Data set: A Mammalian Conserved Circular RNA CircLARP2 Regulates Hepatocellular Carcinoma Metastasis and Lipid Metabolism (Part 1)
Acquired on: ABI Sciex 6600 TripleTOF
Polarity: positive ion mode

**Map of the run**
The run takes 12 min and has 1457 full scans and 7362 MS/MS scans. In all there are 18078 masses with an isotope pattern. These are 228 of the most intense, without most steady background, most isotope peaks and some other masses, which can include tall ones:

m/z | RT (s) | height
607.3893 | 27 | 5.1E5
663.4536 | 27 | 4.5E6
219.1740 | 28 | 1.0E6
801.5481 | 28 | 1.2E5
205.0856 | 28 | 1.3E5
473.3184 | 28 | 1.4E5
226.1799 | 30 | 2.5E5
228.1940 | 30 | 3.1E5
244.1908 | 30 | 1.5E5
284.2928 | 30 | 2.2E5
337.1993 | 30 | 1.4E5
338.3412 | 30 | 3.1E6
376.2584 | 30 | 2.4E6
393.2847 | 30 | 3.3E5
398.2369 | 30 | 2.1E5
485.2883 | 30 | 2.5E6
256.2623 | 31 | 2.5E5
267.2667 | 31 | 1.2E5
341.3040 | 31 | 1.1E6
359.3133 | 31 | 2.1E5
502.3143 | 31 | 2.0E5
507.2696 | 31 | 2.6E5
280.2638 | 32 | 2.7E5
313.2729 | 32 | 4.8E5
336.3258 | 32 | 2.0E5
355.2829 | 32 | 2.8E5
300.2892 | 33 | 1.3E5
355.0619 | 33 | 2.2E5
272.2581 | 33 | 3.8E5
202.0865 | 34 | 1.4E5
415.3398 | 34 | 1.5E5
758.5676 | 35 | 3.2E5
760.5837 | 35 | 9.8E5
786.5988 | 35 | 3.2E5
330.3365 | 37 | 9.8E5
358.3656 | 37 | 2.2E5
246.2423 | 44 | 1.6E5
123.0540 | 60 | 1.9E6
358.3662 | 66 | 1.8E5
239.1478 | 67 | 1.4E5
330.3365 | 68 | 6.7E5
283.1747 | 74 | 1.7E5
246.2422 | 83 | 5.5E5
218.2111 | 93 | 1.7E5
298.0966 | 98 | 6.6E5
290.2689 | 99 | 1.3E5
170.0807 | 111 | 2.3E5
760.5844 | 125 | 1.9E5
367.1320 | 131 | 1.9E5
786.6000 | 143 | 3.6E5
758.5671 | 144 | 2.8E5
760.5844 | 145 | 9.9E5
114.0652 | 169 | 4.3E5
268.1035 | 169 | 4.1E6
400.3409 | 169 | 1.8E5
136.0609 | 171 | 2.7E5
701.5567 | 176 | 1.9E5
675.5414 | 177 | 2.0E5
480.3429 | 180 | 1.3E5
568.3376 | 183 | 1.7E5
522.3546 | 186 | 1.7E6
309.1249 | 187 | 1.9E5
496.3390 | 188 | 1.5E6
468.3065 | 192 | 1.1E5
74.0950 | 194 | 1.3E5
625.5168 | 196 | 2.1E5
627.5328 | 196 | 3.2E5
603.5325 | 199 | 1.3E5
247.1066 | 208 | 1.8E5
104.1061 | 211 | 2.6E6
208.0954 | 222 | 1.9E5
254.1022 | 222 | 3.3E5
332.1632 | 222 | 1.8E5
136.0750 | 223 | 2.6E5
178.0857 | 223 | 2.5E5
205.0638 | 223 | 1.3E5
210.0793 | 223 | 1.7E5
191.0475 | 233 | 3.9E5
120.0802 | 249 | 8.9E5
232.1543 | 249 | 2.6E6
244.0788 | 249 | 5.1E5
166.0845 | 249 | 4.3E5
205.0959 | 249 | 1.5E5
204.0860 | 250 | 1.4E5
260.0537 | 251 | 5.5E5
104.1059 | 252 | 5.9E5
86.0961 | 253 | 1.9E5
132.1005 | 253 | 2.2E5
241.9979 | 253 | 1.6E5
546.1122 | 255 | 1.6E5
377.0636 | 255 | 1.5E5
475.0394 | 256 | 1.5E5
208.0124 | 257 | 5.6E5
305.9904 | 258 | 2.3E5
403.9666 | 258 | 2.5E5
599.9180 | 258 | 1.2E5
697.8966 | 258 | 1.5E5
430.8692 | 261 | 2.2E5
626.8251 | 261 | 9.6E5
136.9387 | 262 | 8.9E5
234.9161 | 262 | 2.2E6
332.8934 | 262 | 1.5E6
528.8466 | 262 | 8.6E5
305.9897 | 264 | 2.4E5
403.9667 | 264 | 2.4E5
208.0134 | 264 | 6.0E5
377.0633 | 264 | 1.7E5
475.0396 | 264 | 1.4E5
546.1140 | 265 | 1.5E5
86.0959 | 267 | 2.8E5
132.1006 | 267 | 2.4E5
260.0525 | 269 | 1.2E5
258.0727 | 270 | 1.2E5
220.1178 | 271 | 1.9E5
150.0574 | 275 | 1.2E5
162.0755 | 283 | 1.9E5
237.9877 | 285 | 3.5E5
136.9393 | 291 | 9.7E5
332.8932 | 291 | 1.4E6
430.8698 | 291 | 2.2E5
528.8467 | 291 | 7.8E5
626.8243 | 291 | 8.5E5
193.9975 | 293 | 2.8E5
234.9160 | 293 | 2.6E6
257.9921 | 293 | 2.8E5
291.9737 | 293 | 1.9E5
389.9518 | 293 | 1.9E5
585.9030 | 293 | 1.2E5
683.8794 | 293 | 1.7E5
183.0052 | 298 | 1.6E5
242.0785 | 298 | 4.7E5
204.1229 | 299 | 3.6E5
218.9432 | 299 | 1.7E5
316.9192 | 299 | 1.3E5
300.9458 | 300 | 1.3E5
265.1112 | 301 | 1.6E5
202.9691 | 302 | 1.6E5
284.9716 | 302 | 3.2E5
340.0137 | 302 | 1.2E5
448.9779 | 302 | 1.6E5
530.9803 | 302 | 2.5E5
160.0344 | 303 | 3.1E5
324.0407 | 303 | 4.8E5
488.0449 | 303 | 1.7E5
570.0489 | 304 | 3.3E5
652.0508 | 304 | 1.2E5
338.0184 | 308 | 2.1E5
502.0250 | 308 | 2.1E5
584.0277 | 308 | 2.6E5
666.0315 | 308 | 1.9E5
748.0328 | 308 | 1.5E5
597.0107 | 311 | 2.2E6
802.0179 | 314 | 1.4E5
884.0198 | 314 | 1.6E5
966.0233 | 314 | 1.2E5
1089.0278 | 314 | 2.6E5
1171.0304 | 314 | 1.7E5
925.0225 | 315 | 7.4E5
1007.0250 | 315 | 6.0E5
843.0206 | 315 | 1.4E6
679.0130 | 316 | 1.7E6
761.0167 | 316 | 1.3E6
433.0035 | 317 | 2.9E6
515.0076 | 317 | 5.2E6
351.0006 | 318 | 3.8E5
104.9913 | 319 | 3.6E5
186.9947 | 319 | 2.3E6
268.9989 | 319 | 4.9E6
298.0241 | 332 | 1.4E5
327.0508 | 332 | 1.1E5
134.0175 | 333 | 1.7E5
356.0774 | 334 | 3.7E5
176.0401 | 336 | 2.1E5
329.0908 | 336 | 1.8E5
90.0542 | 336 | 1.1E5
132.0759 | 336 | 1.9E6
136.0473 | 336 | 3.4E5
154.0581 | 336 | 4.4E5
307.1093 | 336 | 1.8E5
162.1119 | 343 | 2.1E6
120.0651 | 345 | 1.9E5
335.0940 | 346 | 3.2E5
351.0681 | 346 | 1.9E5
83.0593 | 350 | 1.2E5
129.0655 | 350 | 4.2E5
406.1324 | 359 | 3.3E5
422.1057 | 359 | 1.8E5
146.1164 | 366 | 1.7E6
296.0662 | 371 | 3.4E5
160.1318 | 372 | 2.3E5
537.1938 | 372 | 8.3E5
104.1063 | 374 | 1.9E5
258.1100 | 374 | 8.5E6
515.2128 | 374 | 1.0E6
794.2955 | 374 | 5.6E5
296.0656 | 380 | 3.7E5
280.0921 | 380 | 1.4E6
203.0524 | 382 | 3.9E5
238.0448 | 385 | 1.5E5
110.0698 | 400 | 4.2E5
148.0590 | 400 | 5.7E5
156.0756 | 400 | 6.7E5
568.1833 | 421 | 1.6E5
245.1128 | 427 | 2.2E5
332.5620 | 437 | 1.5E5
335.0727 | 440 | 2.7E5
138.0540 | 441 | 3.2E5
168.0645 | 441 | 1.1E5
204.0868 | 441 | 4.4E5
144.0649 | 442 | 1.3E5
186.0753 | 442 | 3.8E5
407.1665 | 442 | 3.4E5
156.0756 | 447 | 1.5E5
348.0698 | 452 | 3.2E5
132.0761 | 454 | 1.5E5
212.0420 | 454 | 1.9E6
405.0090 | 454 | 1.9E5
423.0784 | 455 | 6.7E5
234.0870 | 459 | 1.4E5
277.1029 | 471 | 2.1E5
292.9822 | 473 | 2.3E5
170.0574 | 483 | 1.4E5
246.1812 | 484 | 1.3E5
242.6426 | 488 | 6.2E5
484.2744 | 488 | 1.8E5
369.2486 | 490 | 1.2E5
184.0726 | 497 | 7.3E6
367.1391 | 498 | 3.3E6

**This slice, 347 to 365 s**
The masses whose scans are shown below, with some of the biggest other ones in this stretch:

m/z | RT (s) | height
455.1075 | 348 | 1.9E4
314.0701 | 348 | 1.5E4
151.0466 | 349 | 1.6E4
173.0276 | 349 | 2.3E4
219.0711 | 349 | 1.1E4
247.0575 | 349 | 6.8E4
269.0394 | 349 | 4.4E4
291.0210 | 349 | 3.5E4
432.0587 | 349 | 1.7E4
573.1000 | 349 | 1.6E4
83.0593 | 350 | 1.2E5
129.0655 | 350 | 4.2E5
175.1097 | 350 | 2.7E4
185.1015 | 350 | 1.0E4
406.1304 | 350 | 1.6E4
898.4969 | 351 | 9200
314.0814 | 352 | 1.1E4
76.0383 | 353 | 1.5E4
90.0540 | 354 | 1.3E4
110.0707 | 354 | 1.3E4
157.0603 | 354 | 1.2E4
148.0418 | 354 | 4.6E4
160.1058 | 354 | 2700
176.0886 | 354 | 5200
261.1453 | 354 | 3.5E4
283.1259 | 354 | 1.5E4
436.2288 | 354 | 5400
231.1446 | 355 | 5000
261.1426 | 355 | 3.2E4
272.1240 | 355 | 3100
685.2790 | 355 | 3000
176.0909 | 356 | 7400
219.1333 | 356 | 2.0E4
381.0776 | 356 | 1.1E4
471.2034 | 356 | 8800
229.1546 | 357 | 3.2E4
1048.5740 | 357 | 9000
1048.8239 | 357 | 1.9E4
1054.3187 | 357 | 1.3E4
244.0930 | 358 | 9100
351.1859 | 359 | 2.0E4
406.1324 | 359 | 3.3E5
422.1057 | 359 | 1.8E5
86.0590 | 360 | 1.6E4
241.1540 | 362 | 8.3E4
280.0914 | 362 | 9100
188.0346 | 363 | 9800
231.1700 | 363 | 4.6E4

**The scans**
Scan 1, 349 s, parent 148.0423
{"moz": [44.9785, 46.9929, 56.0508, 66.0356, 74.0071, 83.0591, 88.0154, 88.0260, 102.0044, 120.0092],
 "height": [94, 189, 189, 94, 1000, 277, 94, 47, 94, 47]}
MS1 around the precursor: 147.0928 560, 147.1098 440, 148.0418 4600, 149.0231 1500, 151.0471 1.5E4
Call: Tentative composition C5H10NO2S+. The call may need more than this one scan. Confidence 0.79.

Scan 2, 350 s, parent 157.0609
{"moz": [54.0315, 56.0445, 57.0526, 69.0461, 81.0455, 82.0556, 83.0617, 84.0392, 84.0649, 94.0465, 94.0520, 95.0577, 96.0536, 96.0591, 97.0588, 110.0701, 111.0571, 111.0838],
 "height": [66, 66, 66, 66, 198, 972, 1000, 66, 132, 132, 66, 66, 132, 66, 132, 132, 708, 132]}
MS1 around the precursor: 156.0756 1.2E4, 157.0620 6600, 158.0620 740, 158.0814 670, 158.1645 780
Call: Losses from the precursor: C2H2O3 to 83.0617. Tentative composition C6H9N2O3+. The call may need more than this one scan.

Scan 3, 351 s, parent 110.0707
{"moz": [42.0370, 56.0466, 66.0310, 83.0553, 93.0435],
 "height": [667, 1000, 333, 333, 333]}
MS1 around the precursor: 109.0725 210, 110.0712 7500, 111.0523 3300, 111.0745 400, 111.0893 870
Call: Losses from the precursor: NH3 to 93.0435. Ion C5H8N3+, likely [M+H]+ of C5H7N3; structure open. Some main peaks are unassigned, so the spectrum may be mixed.

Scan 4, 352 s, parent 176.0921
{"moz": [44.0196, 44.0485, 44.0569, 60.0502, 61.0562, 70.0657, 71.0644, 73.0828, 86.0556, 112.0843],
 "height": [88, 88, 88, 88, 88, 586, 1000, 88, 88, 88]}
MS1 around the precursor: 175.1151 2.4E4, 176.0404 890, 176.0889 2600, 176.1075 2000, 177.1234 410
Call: Tentative composition C7H14NO4+. A better scan would help confirm this. Some main peaks are unassigned, so the spectrum may be mixed.

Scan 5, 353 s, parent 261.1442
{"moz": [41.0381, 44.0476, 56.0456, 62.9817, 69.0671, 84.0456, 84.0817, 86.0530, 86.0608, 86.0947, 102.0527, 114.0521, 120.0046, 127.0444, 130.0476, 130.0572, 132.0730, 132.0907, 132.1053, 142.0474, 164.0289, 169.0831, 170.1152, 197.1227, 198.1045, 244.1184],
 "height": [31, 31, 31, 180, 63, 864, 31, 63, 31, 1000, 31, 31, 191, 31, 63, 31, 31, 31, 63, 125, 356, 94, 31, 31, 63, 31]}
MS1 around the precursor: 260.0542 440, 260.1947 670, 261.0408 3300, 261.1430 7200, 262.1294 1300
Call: Composition C11H21N2O5+; not identified further. Some main peaks are unassigned, so the spectrum may be mixed.

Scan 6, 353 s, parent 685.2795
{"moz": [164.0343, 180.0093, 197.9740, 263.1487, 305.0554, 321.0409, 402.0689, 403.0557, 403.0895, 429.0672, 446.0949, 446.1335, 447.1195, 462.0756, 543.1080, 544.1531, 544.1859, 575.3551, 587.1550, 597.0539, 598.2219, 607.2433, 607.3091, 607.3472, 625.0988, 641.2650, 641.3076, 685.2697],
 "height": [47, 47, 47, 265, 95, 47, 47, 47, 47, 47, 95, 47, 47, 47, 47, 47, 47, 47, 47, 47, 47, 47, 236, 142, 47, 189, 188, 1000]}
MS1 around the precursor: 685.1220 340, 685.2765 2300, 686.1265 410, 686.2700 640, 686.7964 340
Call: Formula: undetermined. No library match. The spectrum may be mixed.

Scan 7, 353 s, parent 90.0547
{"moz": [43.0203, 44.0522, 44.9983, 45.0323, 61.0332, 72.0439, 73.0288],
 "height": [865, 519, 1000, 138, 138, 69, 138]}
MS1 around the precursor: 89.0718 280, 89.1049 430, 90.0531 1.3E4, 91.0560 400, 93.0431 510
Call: Losses from the precursor: NH3 to 73.0288, CH3NO to 45.0323. Composition C3H8NO2+; not identified further.

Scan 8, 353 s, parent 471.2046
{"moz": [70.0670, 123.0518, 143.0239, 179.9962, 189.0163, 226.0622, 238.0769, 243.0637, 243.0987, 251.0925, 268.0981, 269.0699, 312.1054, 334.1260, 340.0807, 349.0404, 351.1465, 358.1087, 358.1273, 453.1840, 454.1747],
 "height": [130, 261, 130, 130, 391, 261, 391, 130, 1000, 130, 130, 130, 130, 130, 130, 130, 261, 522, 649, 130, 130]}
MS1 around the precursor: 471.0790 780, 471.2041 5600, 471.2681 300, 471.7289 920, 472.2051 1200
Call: Candidate ion formulas, none certain: C24H31N4O4S+ 0.42. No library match.

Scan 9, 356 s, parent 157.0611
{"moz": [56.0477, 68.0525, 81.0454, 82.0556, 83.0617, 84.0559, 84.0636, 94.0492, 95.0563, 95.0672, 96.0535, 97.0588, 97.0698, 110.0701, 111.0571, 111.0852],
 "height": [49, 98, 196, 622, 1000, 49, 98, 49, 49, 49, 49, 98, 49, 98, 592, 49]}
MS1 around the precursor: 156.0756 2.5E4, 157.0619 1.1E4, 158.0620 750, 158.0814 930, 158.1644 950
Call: Losses from the precursor: C2H2O3 to 83.0617. Fragments with one fitting formula: 83.0617 C4H7N2+, 81.0454 C4H5N2+. Formula: undetermined. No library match.

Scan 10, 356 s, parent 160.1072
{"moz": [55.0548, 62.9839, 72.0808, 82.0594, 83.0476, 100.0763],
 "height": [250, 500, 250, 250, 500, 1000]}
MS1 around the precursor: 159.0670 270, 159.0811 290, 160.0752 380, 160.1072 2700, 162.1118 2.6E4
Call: Losses from the precursor: C6H6 to 82.0594. Ion C6H14N3O2+, likely [M+H]+ of C6H13N3O2; structure open. A better scan would help confirm this. Confidence 0.90.
Structure candidates for C6H13N3O2 [M+H]+, most likely first:
- delta-guanidinovaleric acid, N=C(N)NCCCCC(=O)O 0.27
- none of these 0.73

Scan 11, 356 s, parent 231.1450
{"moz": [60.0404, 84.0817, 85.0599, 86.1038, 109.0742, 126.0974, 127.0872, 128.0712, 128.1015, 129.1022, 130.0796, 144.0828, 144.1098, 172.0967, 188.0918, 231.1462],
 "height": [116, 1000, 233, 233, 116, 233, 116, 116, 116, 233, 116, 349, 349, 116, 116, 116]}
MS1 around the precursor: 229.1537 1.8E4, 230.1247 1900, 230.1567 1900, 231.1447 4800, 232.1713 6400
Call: Tentative composition C9H19N4O3+.

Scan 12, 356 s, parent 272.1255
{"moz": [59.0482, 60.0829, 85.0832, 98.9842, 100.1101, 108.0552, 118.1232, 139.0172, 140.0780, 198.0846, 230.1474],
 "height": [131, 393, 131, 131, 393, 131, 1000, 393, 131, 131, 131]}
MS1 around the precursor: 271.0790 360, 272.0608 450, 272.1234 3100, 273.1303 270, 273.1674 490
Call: Fragments with one fitting formula: 118.1232 C6H16NO+, 59.0482 C3H7O+. Formula: undetermined. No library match.

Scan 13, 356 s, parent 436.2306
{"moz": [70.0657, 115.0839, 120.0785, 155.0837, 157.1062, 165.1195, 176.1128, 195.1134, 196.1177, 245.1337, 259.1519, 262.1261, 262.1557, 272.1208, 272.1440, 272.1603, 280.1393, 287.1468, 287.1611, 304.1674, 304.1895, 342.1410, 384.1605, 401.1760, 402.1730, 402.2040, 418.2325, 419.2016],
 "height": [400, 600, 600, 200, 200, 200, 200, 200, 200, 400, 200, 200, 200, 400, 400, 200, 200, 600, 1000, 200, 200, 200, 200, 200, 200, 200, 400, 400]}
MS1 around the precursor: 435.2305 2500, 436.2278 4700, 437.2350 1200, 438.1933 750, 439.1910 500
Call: Losses from the precursor: NH3 to 419.2016, C5H8O4 to 304.1895. Fragments with one fitting formula: 70.0657 C4H8N+. Often a marker: 70.0657 (proline immonium); isomers are possible. Formula: undetermined. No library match.

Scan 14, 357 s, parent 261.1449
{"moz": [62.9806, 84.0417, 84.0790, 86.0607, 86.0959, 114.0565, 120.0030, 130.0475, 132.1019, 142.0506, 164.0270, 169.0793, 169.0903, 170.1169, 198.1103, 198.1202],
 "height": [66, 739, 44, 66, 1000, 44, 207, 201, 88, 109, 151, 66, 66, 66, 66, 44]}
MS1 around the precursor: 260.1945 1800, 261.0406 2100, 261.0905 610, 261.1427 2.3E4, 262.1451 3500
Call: Composition C11H21N2O5+; not identified further. A better scan would help confirm this.

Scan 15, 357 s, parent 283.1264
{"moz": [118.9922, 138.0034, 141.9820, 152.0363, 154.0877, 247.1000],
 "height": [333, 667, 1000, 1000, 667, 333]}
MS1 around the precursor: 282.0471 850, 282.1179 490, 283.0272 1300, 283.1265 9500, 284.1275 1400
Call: Composition C11H20N2NaO5+; not identified further. Another ion of the same compound would help confirm this.

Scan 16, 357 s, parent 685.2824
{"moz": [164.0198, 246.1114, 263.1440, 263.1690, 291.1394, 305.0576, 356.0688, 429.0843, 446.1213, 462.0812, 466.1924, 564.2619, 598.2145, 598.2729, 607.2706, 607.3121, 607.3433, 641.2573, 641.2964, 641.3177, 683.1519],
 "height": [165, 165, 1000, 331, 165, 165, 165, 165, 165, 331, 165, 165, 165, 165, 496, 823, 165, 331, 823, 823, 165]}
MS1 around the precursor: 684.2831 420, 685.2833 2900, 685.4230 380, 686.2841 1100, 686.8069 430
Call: Losses from the precursor: CO2 to 641.2964. Formula: undetermined. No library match.

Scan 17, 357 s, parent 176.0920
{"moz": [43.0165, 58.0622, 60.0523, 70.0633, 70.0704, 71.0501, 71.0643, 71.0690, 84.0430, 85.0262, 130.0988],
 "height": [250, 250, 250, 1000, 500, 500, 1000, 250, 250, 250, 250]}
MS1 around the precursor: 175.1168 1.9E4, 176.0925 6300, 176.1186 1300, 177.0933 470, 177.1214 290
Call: Tentative composition C7H14NO4+. A better scan would help confirm this.

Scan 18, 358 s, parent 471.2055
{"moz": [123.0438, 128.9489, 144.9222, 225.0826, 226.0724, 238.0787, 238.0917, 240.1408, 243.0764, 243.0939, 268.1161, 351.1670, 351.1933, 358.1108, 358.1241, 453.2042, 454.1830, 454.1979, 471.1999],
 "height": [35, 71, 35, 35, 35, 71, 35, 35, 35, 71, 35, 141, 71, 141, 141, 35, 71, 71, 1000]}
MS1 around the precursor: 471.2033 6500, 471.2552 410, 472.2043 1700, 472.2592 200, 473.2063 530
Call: Candidate ion formulas, none certain: C20H31N4O9+ 0.16. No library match.

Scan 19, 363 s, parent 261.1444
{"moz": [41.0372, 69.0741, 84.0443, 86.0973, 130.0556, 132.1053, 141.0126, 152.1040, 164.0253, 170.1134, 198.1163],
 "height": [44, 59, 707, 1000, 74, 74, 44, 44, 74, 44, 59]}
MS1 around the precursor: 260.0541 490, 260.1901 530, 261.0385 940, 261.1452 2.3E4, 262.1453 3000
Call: Likely gamma-Glutamylleucine, CC(C)CC(NC(=O)CCC(N)C(=O)O)C(=O)O or a close isomer (C11H20N2O5, [M+H]+). Confidence 0.85. Likely class: Carboxylic acids and derivatives. A better scan would help confirm this.
Structure candidates for C11H20N2O5 [M+H]+, most likely first:
- gamma-Glutamylleucine, CC(C)CC(NC(=O)CCC(N)C(=O)O)C(=O)O 0.43
- gamma-Glu-Ile, CCC(C)C(NC(=O)CCC(N)C(=O)O)C(=O)O 0.04
- CC(C)CC(NC(CCC(N)=O)C(=O)O)C(=O)O 0.03
- Glu-Leu, CC(C)CC(NC(=O)C(N)CCC(=O)O)C(=O)O 0.03
- none of these 0.47

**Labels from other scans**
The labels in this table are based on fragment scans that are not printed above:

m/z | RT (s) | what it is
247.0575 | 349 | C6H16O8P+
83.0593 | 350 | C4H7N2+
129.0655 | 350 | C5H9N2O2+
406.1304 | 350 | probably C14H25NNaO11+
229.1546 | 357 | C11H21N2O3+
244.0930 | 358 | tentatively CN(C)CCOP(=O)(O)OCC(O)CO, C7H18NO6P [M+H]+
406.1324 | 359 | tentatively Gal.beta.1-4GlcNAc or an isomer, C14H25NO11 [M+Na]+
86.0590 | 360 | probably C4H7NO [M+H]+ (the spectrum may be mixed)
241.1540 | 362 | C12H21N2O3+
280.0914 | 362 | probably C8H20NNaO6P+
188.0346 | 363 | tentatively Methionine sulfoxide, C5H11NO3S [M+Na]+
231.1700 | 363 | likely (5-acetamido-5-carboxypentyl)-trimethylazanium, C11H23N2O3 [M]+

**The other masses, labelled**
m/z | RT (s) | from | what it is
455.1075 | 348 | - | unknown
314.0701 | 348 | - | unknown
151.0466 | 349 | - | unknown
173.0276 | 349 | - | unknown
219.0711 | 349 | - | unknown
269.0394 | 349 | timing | probably [M+Na]+ of the molecule that gives 247.0575 (C6H15O8P)
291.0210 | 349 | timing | probably [M+2Na-H]+ of the molecule that gives 247.0575 (C6H15O8P)
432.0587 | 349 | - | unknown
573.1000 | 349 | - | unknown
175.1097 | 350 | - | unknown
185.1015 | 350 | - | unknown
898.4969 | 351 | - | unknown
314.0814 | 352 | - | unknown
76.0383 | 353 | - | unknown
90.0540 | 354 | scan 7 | probably C3H8NO2+
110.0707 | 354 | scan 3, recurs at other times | probably C5H7N3 [M+H]+ (the spectrum may be mixed) (perhaps background, or a peak's tail)
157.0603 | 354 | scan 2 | tentatively C6H9N2O3+
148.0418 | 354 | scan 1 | tentatively C5H10NO2S+
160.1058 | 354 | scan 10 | probably C6H13N3O2 [M+H]+
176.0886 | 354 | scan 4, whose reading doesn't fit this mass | unknown
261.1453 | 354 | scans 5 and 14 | probably C11H21N2O5+ (the spectrum may be mixed)
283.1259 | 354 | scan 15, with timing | probably [M+Na]+ of the molecule that gives 261.1426 (likely gamma-Glutamylleucine or an isomer)
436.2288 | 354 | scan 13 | unknown
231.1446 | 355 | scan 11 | tentatively C9H19N4O3+
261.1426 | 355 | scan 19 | likely gamma-Glutamylleucine or an isomer, C11H20N2O5 [M+H]+
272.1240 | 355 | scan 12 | unknown
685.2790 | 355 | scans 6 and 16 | unknown
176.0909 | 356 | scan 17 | tentatively C7H14NO4+
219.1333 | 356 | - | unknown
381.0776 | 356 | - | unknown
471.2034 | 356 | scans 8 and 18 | unknown
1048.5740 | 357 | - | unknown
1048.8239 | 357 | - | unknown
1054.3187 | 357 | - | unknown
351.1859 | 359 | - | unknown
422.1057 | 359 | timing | probably [M+K]+ of the molecule that gives 406.1324 (tentatively Gal.beta.1-4GlcNAc or an isomer)

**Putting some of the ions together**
- At 349 s, 3 masses probably come from one molecule, C6H15O8P: 247.0575 [M+H]+, 269.0394 [M+Na]+ and 291.0210 [M+2Na-H]+.
- At 355 s, 2 masses probably come from one molecule, likely gamma-Glutamylleucine or an isomer (C11H20N2O5): 261.1426 [M+H]+ and 283.1259 [M+Na]+.
- At 359 s, 2 masses probably come from one molecule, tentatively Gal.beta.1-4GlcNAc or an isomer (C14H25NO11): 406.1324 [M+Na]+ and 422.1057 [M+K]+.